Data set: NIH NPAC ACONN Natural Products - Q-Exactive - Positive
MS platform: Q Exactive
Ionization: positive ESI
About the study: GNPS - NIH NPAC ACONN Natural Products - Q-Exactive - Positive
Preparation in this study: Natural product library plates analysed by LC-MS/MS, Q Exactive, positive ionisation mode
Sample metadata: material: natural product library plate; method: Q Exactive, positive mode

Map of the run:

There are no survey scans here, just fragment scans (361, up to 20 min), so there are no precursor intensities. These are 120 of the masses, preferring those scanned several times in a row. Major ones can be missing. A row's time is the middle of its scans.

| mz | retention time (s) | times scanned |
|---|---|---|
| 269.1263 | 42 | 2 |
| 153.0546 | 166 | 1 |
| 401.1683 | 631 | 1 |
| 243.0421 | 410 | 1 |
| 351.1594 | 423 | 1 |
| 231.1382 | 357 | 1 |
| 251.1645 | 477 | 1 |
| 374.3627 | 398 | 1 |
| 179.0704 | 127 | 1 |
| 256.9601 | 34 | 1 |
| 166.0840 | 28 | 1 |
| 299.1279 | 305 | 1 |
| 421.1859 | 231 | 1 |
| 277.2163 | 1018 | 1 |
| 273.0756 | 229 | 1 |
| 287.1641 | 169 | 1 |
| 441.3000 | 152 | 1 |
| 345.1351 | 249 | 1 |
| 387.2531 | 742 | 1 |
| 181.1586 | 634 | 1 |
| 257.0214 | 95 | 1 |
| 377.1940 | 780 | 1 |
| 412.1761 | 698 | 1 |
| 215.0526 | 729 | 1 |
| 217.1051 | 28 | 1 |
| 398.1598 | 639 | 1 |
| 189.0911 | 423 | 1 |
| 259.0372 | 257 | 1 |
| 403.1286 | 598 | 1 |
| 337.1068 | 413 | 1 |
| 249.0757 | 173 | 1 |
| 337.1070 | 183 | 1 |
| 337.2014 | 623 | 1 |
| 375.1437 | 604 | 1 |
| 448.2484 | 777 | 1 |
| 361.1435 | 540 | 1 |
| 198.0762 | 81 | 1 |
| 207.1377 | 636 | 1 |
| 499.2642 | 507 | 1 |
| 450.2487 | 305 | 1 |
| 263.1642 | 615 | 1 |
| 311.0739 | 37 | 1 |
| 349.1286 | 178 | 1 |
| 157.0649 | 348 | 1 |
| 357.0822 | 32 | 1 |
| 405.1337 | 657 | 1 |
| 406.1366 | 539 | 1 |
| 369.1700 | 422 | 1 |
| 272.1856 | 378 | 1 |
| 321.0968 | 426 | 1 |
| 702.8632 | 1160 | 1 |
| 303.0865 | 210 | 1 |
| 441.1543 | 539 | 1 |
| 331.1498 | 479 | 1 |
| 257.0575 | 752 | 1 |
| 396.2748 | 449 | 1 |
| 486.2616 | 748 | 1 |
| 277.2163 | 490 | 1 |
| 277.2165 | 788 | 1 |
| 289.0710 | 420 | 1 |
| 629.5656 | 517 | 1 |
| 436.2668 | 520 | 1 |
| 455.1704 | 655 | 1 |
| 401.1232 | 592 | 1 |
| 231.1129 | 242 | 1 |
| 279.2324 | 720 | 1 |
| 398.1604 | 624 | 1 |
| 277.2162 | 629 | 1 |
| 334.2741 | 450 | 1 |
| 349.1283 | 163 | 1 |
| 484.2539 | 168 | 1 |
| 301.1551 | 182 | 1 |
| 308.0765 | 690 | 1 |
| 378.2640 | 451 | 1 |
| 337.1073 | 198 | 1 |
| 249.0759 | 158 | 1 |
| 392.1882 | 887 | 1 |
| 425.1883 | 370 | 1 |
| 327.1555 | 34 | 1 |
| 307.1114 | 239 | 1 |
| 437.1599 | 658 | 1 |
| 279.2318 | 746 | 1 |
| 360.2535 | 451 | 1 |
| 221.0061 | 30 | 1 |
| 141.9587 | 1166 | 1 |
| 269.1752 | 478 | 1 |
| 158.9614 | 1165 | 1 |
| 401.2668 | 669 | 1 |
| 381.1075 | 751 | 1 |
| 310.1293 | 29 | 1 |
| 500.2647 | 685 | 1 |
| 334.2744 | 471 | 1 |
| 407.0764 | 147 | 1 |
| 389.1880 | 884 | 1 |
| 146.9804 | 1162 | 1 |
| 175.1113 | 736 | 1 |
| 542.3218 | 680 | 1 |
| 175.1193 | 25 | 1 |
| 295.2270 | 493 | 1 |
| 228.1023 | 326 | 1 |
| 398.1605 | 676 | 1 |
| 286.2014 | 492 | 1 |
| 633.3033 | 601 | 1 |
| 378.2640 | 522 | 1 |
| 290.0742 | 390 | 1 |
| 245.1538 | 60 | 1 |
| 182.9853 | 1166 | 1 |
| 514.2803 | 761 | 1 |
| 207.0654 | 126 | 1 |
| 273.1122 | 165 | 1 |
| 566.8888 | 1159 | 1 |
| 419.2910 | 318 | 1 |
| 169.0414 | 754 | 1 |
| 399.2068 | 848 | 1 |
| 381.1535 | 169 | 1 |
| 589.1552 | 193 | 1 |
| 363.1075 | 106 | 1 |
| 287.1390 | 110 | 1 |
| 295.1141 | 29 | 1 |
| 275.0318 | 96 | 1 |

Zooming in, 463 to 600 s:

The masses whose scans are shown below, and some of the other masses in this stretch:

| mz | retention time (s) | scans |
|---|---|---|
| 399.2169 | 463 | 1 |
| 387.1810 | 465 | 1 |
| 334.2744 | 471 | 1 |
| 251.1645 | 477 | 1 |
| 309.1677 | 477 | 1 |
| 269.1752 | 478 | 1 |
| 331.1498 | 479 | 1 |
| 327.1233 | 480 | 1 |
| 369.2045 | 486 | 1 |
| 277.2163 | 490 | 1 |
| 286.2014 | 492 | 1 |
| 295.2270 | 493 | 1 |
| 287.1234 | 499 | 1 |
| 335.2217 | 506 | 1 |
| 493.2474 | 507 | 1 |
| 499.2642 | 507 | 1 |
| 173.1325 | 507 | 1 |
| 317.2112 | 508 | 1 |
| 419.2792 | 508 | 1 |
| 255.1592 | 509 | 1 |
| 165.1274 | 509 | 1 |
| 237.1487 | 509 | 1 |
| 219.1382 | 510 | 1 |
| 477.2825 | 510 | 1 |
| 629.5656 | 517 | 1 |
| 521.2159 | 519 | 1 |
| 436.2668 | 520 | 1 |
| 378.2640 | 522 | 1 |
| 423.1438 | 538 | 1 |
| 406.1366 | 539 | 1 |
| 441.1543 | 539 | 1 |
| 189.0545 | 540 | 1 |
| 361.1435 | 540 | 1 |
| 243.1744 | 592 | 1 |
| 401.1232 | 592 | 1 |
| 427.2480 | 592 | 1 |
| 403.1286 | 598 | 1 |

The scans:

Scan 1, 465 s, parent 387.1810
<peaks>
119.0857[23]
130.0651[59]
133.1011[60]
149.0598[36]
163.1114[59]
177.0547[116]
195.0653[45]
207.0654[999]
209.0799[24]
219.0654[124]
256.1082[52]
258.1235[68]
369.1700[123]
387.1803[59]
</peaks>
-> Ion C22H27O6+, likely [M+H]+ of C22H26O6; structure open. Estimated probability 0.78.
Ranked candidates:
  17% COc1c(C)c2c(c(O)c1CC=C(C)CCC=C(C)C(O)CC(=O)O)C(=O)OC2 as [M+H-H2O]+
  14% COc1c(C)c2c(c(O)c1CC=C(C)CCC=C(C)C=CC(=O)O)C(=O)OC2 as [M+H]+ (in silico)
  69% something else
Peak formulas, by exact mass:
  133.1011 C10H13+
  163.1114 C11H15O+
  177.0547 C10H9O3+
  195.0653 C10H11O4+
  207.0654 C11H11O4+
  219.0654 C12H11O4+
  369.1700 C22H25O5+
  387.1803 C22H27O6+ (precursor)

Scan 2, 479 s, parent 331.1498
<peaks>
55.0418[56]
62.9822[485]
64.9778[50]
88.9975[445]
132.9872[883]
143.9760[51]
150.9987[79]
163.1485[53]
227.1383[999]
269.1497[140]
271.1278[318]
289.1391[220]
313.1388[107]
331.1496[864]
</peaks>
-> Losses from the precursor: H2O to 313.1388, C2H2O to 289.1391, C2H4O2 to 271.1278. Small ions: 163.1485 C12H19+.

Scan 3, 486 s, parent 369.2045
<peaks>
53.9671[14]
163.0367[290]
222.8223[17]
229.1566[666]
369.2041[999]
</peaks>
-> Tentative composition C21H30NaO4+. Estimated probability 0.90.
Ranked candidates for C21H30O4 [M+Na]+:
  6% Tricycloalternarene 8a, CC(=CCC=C(C)C1CCC2(C)OC3=C(CC12)C(=O)CCC3O)CO
  4% Tricycloalterfurene A, CC(C)=CCCC(C)=CC1CC2(C)OC3=C(CC2O1)C(=O)CCC3O
  4% Tricycloalternarene Y, CC(C)=CCCC(C)=CC1CC2(C)OC3=C(CC2O1)C(=O)C(O)CC3
  86% something else
Peak formulas, by exact mass:
  163.0367 C7H8NaO3+
  229.1566 C14H22NaO+
  369.2041 C21H30NaO4+ (precursor)

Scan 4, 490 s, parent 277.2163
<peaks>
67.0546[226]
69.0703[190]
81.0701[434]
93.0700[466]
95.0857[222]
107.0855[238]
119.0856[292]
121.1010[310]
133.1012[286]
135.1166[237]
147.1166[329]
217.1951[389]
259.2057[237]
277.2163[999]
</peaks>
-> The ion is C18H29O2+. Estimated probability 1.00. Likely class: Fatty Acyls.
Peak formulas, by exact mass:
  67.0546 C5H7+
  69.0703 C5H9+
  81.0701 C6H9+
  93.0700 C7H9+
  95.0857 C7H11+
  107.0855 C8H11+
  119.0856 C9H11+
  121.1010 C9H13+
  133.1012 C10H13+
  135.1166 C10H15+
  147.1166 C11H15+
  217.1951 C16H25+
  259.2057 C18H27O+
  277.2163 C18H29O2+ (precursor)

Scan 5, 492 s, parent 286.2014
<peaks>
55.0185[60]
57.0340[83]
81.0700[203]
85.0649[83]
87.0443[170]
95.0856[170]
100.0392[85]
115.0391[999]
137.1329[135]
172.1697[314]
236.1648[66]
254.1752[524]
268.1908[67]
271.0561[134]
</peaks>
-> The ion is C15H28NO4+. Estimated probability 0.99. Likely class: Fatty Acyls.
Peak formulas, by exact mass:
  55.0185 C3H3O+
  57.0340 C3H5O+
  81.0700 C6H9+
  85.0649 C5H9O+
  87.0443 C4H7O2+
  95.0856 C7H11+
  100.0392 C4H6NO2+
  115.0391 C5H7O3+
  137.1329 C10H17+
  172.1697 C10H22NO+
  236.1648 C14H22NO2+
  254.1752 C14H24NO3+
  268.1908 C15H26NO3+

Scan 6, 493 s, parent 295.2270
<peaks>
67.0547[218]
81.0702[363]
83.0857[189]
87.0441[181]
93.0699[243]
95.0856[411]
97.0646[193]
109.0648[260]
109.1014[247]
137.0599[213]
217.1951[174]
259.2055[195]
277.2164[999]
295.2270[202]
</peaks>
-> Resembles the [M+H-2H2O]+ spectrum of FA 18:2;O3 (m/z 293.2111); the precursor differs by +H2. Ion formula C18H31O3+. The formula is firmer than the structure.
Peak formulas, by exact mass:
  67.0547 C5H7+
  81.0702 C6H9+
  83.0857 C6H11+
  93.0699 C7H9+
  95.0856 C7H11+
  97.0646 C6H9O+
  109.0648 C7H9O+
  109.1014 C8H13+
  259.2055 C18H27O+
  277.2164 C18H29O2+
  295.2270 C18H31O3+ (precursor)

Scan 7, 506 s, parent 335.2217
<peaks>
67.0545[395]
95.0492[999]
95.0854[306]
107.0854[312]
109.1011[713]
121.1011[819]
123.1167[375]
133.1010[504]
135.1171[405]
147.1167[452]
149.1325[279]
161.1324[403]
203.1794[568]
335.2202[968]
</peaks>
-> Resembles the [M+H]+ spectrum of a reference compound (CC1=CCC(C(C)(C)O)CCC(C)=CCCC(C(=O)O)=CCC1, m/z 321.2424); the precursor differs by +O -H2. That gives C20H30O4 ([M+H]+). Treat the relationship as a lead only.
Peak formulas, by exact mass:
  67.0545 C5H7+
  95.0492 C6H7O+
  95.0854 C7H11+
  107.0854 C8H11+
  109.1011 C8H13+
  121.1011 C9H13+
  123.1167 C9H15+
  133.1010 C10H13+
  135.1171 C10H15+
  147.1167 C11H15+
  149.1325 C11H17+
  161.1324 C12H17+
  335.2202 C20H31O4+ (precursor)

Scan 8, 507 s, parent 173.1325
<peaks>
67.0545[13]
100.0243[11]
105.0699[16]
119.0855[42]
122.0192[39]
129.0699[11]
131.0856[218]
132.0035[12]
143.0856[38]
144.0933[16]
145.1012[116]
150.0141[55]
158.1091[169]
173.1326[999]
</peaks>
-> The ion is C13H17+. Estimated probability 1.00.
Ranked candidates:
  5% 4,6,7-trimethyl-1,2,3,4-tetrahydronaphthalen-1-ol, Cc1cc2c(cc1C)C(O)CCC2C as [M+H-H2O]+
  4% 2,2,4,7-tetramethyl-1,3-dihydroinden-1-ol, Cc1ccc(C)c2c1CC(C)(C)C2O as [M+H-H2O]+
  3% 1,1,6-Trimethyl-1,2-dihydronaphthalene, Cc1ccc2c(c1)C=CCC2(C)C as [M+H]+
  88% something else
Peak formulas, by exact mass:
  67.0545 C5H7+
  105.0699 C8H9+
  119.0855 C9H11+
  129.0699 C10H9+
  131.0856 C10H11+
  143.0856 C11H11+
  145.1012 C11H13+
  158.1091 C12H14+•
  173.1326 C13H17+ (precursor)

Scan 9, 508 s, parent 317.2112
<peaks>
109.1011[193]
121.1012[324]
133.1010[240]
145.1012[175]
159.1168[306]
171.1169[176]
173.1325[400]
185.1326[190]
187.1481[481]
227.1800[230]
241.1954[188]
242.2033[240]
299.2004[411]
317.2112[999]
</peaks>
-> Appears at about the same time as scan 7, and together they fit one molecule, C20H30O4, as [M+H]+ there and [M+H-H2O]+ here. So this ion is probably C20H29O3+.
Peak formulas, by exact mass:
  109.1011 C8H13+
  121.1012 C9H13+
  133.1010 C10H13+
  145.1012 C11H13+
  159.1168 C12H15+
  171.1169 C13H15+
  173.1325 C13H17+
  185.1326 C14H17+
  187.1481 C14H19+
  227.1800 C17H23+
  241.1954 C18H25+
  242.2033 C18H26+•
  299.2004 C20H27O2+
  317.2112 C20H29O3+ (precursor)

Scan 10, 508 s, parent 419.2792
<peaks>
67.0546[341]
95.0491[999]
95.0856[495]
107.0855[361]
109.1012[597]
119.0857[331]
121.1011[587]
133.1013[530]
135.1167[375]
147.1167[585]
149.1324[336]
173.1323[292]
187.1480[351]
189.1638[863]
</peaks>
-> The ion is C25H39O5+. Estimated probability 0.99.
Peak formulas, by exact mass:
  67.0546 C5H7+
  95.0491 C6H7O+
  95.0856 C7H11+
  107.0855 C8H11+
  109.1012 C8H13+
  119.0857 C9H11+
  121.1011 C9H13+
  133.1013 C10H13+
  135.1167 C10H15+
  147.1167 C11H15+
  149.1324 C11H17+
  173.1323 C13H17+
  187.1480 C14H19+
  189.1638 C14H21+

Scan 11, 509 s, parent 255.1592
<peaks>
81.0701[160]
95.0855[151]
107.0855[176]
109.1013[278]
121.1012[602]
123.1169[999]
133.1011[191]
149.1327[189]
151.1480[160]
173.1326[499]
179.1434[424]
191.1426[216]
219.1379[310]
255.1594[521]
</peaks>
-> The ion is C14H23O4+. Estimated probability 0.99.
Peak formulas, by exact mass:
  81.0701 C6H9+
  95.0855 C7H11+
  107.0855 C8H11+
  109.1013 C8H13+
  121.1012 C9H13+
  123.1169 C9H15+
  133.1011 C10H13+
  149.1327 C11H17+
  151.1480 C11H19+
  173.1326 C13H17+
  179.1434 C12H19O+
  191.1426 C13H19O+
  219.1379 C14H19O2+
  255.1594 C14H23O4+ (precursor)

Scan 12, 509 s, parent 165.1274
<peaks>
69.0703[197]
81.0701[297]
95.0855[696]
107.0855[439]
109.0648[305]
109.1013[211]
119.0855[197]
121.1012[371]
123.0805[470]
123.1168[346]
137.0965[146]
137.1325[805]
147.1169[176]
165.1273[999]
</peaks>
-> The ion is C11H17O+. Estimated probability 1.00.
Peak formulas, by exact mass:
  69.0703 C5H9+
  81.0701 C6H9+
  95.0855 C7H11+
  107.0855 C8H11+
  109.0648 C7H9O+
  109.1013 C8H13+
  119.0855 C9H11+
  121.1012 C9H13+
  123.0805 C8H11O+
  123.1168 C9H15+
  137.0965 C9H13O+
  137.1325 C10H17+
  147.1169 C11H15+
  165.1273 C11H17O+ (precursor)

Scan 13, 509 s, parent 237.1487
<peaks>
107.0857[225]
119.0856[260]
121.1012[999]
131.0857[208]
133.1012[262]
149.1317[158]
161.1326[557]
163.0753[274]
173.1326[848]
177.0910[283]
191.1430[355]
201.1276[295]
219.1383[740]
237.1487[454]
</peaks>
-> The ion is C14H21O3+. Estimated probability 1.00.
Peak formulas, by exact mass:
  107.0857 C8H11+
  119.0856 C9H11+
  121.1012 C9H13+
  131.0857 C10H11+
  133.1012 C10H13+
  149.1317 C11H17+
  161.1326 C12H17+
  163.0753 C10H11O2+
  173.1326 C13H17+
  177.0910 C11H13O2+
  191.1430 C13H19O+
  201.1276 C14H17O+
  219.1383 C14H19O2+
  237.1487 C14H21O3+ (precursor)

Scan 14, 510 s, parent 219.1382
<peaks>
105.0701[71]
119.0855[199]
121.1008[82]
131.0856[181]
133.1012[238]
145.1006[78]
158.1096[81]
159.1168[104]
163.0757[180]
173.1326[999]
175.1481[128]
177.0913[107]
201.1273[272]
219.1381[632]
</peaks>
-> The ion is C14H19O2+. Estimated probability 1.00.
Peak formulas, by exact mass:
  105.0701 C8H9+
  119.0855 C9H11+
  121.1008 C9H13+
  131.0856 C10H11+
  133.1012 C10H13+
  145.1006 C11H13+
  159.1168 C12H15+
  163.0757 C10H11O2+
  173.1326 C13H17+
  175.1481 C13H19+
  177.0913 C11H13O2+
  201.1273 C14H17O+
  219.1381 C14H19O2+ (precursor)

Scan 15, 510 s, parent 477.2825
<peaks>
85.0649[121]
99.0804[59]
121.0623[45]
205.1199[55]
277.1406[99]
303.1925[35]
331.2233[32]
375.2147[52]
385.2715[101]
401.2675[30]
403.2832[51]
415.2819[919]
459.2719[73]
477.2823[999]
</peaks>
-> Ion C25H42NaO7+, likely [M+Na]+ of C25H42O7; structure open. Estimated probability 0.96.
Ranked candidates for C25H42O7 [M+Na]+:
  31% CC=C(C)C(O)C(C)C=C(C)C(O)C(C)C=C(C)C(O)C(C)C=C(C)C(O)C(O)C(=O)O
  5% GEX1Q4, COC(C(C)O)C(C)C1OC1(C)CC(C)C=CC=C(CO)C1OC(CC(=O)O)CCC1C
  4% GEX1Q1, COC(C(C)O)C(C)C1OC1(C)CC(C)C=CC=C(C)C1OC(CC(=O)O)CC(O)C1C
  60% something else
Peak formulas, by exact mass:
  85.0649 C5H9O+
  99.0804 C6H11O+
  121.0623 C6H10NaO+
  205.1199 C11H18NaO2+
  277.1406 C14H22NaO4+
  375.2147 C20H32NaO5+
  385.2715 C23H38NaO3+
  415.2819 C24H40NaO4+
  459.2719 C25H40NaO6+
  477.2823 C25H42NaO7+ (precursor)

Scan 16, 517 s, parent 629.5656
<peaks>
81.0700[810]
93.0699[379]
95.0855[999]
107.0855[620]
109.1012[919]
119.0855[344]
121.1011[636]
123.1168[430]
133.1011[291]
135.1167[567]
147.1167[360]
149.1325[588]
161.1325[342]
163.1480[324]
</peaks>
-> Tentative formulas, best first: C45H73O+ 0.88. The first would be C45H72O as [M+H]+. Under C45H73O+: fragments: 163.1480 C12H19+, 161.1325 C12H17+, 149.1325 C11H17+, 147.1167 C11H15+, 135.1167 C10H15+, 133.1011 C10H13+, 123.1168 C9H15+, 121.1011 C9H13+, 119.0855 C9H11+, 109.1012 C8H13+, 107.0855 C8H11+, 95.0855 C7H11+, 93.0699 C7H9+, 81.0700 C6H9+.

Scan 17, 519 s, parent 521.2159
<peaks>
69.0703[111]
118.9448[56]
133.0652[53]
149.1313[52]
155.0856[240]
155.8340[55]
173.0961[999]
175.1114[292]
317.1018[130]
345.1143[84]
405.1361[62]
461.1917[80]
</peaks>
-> Tentative composition C30H33O8+. Estimated probability 0.56.
Peak formulas, by exact mass:
  69.0703 C5H9+
  133.0652 C9H9O+
  155.0856 C12H11+
  173.0961 C12H13O+
  175.1114 C12H15O+
  317.1018 C17H17O6+

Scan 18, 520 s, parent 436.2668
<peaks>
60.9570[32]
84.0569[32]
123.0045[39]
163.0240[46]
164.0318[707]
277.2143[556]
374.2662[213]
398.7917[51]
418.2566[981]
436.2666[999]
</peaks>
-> Ion C22H39NNaO6+, likely [M+Na]+ of C22H39NO6; structure open. Estimated probability 0.97. Likely class: Carboxylic acids and derivatives.
Ranked candidates for C22H39NO6 [M+Na]+:
  42% CCCCCCC(O)CCCCCCC=CC(O)C1OC(=O)C(NC(C)=O)C1O
  58% something else
Peak formulas, by exact mass:
  163.0240 C5H7O6+
  164.0318 C6H7NNaO3+
  277.2143 C16H30NaO2+
  374.2662 C21H37NNaO3+
  418.2566 C22H37NNaO5+
  436.2666 C22H39NNaO6+ (precursor)

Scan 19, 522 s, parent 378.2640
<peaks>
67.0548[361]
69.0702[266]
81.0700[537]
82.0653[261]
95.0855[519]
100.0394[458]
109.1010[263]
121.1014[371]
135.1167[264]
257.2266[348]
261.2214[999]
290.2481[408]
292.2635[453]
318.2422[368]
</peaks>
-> The ion is C22H36NO4+. Estimated probability 0.99.
Peak formulas, by exact mass:
  67.0548 C5H7+
  69.0702 C5H9+
  81.0700 C6H9+
  82.0653 C5H8N+
  95.0855 C7H11+
  100.0394 C4H6NO2+
  109.1010 C8H13+
  121.1014 C9H13+
  135.1167 C10H15+
  257.2266 C19H29+
  261.2214 C18H29O+
  290.2481 C19H32NO+
  292.2635 C19H34NO+
  318.2422 C20H32NO2+

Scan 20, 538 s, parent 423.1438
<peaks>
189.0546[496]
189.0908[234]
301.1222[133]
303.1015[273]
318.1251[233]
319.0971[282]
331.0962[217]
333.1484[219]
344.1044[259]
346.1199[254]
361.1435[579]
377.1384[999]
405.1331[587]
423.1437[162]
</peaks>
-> Ion C24H23O7+, likely [M+H]+ of C24H22O7; structure open. Estimated probability 0.84. Likely class: Depsides and depsidones.
Peak formulas, by exact mass:
  189.0546 C11H9O3+
  189.0908 C12H13O2+
  301.1222 C21H17O2+
  303.1015 C20H15O3+
  318.1251 C21H18O3+•
  319.0971 C20H15O4+
  331.0962 C21H15O4+
  333.1484 C22H21O3+
  344.1044 C22H16O4+•
  346.1199 C22H18O4+•
  361.1435 C23H21O4+
  377.1384 C23H21O5+
  405.1331 C24H21O6+
  423.1437 C24H23O7+ (precursor)

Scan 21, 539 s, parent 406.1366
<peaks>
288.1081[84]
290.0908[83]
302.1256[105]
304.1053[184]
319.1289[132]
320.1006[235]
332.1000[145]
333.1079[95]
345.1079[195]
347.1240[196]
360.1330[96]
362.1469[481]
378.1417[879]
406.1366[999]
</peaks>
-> Losses from the precursor: CO to 378.1417, CO2 to 362.1469.

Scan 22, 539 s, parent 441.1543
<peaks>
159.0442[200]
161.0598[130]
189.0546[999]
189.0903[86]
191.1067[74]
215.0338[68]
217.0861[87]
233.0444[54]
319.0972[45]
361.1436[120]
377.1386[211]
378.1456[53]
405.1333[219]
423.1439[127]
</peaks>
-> auranticin A, C24H24O8, [M+H]+, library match (level 2). SMILES CC=C(C)c1cc(OC)c(C)c2c1Oc1c(CO)c(O)cc(C(C)=CC(=O)O)c1C(=O)O2. (Phenylpropanoids and polyketides > Depsides and depsidones).
Peak formulas, by exact mass:
  159.0442 C10H7O2+
  161.0598 C10H9O2+
  189.0546 C11H9O3+
  189.0903 C12H13O2+
  191.1067 C12H15O2+
  215.0338 C12H7O4+
  217.0861 C13H13O3+
  233.0444 C12H9O5+
  319.0972 C20H15O4+
  361.1436 C23H21O4+
  377.1386 C23H21O5+
  405.1333 C24H21O6+
  423.1439 C24H23O7+

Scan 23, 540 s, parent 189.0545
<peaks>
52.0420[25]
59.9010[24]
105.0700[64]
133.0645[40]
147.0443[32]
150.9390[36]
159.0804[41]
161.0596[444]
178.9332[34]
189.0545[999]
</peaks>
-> The ion is C11H9O3+. Estimated probability 1.00.
Peak formulas, by exact mass:
  105.0700 C8H9+
  133.0645 C9H9O+
  147.0443 C9H7O2+
  161.0596 C10H9O2+
  189.0545 C11H9O3+ (precursor)

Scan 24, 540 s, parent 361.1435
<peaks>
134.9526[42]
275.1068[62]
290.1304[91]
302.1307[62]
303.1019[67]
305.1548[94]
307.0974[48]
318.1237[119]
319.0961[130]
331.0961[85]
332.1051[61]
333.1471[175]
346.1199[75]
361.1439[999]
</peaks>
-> Tentative composition C23H21O4+. Estimated probability 0.85.
Ranked candidates for C23H20O4 [M+H]+:
  28% COc1ccc2c(C)c(-c3cc(=O)oc4cc5c(cc34)CCCC5)oc2c1
  13% COc1ccc(-c2coc3c(C)c4oc(=O)c5c(c4cc23)CCCC5)cc1
  10% COc1cccc(-c2coc3c(C)c4oc(=O)c5c(c4cc23)CCCC5)c1
  8% COc1cccc(-c2coc3c2c(C)cc2oc(=O)c4c(c23)CCCC4)c1
  7% COc1ccc(-c2coc3cc4oc(=O)c5c(c4cc23)CCCCC5)cc1
  34% something else
Peak formulas, by exact mass:
  275.1068 C19H15O2+
  290.1304 C20H18O2+•
  302.1307 C21H18O2+•
  303.1019 C20H15O3+
  305.1548 C21H21O2+
  307.0974 C19H15O4+
  319.0961 C20H15O4+
  331.0961 C21H15O4+
  332.1051 C21H16O4+•
  346.1199 C22H18O4+•
  361.1439 C23H21O4+ (precursor)

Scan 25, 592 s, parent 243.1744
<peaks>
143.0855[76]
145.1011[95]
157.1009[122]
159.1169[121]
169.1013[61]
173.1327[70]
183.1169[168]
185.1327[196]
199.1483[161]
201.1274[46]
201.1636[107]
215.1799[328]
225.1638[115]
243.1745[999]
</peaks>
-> The ion is C17H23O+. Estimated probability 0.99.
Peak formulas, by exact mass:
  143.0855 C11H11+
  145.1011 C11H13+
  157.1009 C12H13+
  159.1169 C12H15+
  169.1013 C13H13+
  173.1327 C13H17+
  183.1169 C14H15+
  185.1327 C14H17+
  199.1483 C15H19+
  201.1274 C14H17O+
  201.1636 C15H21+
  215.1799 C16H23+
  225.1638 C17H21+
  243.1745 C17H23O+ (precursor)

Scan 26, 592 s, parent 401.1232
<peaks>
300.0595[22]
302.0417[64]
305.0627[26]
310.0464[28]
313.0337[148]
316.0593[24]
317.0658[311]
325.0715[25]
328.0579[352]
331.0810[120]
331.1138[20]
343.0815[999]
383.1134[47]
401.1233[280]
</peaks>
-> Ion C21H21O8+, likely [M+H]+ of C21H20O8; structure open. Estimated probability 0.95. Likely class: Benzopyrans.
Ranked candidates for C21H20O8 [M+H]+:
  27% COc1c2c(c(O)c3c(=O)c4c(OC)c(O)ccc4oc13)C1CCCC(C)(O2)O1
  4% COc1ccc(O)c2c(=O)c3c(O)c4c(c(OC)c3oc12)OC1(C)CCCC4O1 (in silico)
  69% something else
Peak formulas, by exact mass:
  313.0337 C16H9O7+
  317.0658 C16H13O7+
  328.0579 C17H12O7+•
  331.0810 C17H15O7+
  343.0815 C18H15O7+
  383.1134 C21H19O7+
  401.1233 C21H21O8+ (precursor)

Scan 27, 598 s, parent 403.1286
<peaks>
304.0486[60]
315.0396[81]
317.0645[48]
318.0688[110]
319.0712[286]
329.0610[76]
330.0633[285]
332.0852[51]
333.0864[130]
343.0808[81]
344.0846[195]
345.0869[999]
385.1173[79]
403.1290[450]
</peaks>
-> Tentative formulas, best first: C23H19N2O5+ 0.55; C15H23N4O7S+ 0.12. The first would be C23H18N2O5 as [M+H]+. Under C23H19N2O5+: peaks explained: 385.1173 C23H17N2O4+, 345.0869 C20H13N2O4+, 333.0864 C19H13N2O4+, 319.0712 C18H11N2O4+.

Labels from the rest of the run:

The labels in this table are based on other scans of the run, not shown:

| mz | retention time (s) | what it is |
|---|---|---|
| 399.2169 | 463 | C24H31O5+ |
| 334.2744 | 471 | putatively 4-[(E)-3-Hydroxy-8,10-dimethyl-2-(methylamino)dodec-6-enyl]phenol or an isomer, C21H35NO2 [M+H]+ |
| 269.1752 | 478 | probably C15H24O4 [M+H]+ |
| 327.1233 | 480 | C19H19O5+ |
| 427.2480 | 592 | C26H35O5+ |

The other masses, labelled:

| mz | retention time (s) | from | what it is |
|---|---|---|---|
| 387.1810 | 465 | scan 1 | probably C22H26O6 [M+H]+ |
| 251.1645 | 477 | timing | probably [M+H-H2O]+ of the molecule that gives 269.1752 (C15H24O4) |
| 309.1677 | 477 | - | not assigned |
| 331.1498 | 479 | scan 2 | not assigned |
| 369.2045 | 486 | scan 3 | tentatively C21H30NaO4+ |
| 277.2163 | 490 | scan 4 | C18H29O2+ |
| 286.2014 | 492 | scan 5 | C15H28NO4+ |
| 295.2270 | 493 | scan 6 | C18H31O3+ |
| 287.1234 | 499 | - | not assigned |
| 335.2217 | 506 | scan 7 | probably C20H30O4 [M+H]+ |
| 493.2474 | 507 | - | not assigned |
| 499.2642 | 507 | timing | probably [M+2Na-H]+ of the molecule that gives 477.2825 (C25H42O7) |
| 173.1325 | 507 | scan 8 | C13H17+ |
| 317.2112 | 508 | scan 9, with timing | probably [M+H-H2O]+ of the molecule that gives 335.2217 (C20H30O4) |
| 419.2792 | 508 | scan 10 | C25H39O5+ |
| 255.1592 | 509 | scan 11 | C14H23O4+ |
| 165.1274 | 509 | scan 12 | C11H17O+ |
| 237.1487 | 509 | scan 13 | C14H21O3+ |
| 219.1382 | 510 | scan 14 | C14H19O2+ |
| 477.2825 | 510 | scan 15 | probably C25H42O7 [M+Na]+ |
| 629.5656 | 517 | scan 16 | not assigned |
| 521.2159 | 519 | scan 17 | tentatively C30H33O8+ |
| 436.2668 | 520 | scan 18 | probably C22H39NO6 [M+Na]+ |
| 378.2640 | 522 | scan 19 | C22H36NO4+ |
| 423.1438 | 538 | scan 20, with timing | probably [M+H-H2O]+ of the molecule that gives 441.1543 (putatively auranticin A) |
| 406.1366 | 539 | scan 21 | not assigned |
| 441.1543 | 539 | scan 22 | putatively auranticin A, C24H24O8 [M+H]+ |
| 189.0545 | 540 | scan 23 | C11H9O3+ |
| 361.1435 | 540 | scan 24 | tentatively C23H21O4+ |
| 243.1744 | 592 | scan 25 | C17H23O+ |
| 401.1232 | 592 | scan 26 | probably C21H20O8 [M+H]+ |
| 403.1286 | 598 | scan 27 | not assigned |

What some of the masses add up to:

- At 478 s, 2 masses probably come from one molecule, C15H24O4: 269.1752 [M+H]+ and 251.1645 [M+H-H2O]+.
- At 506 s, 2 masses probably come from one molecule, C20H30O4: 335.2217 [M+H]+ and 317.2112 [M+H-H2O]+.
- At 510 s, 2 masses probably come from one molecule, C25H42O7: 477.2825 [M+Na]+ and 499.2642 [M+2Na-H]+.
- At 539 s, 2 masses probably come from one molecule, putatively auranticin A (C24H24O8): 441.1543 [M+H]+ and 423.1438 [M+H-H2O]+.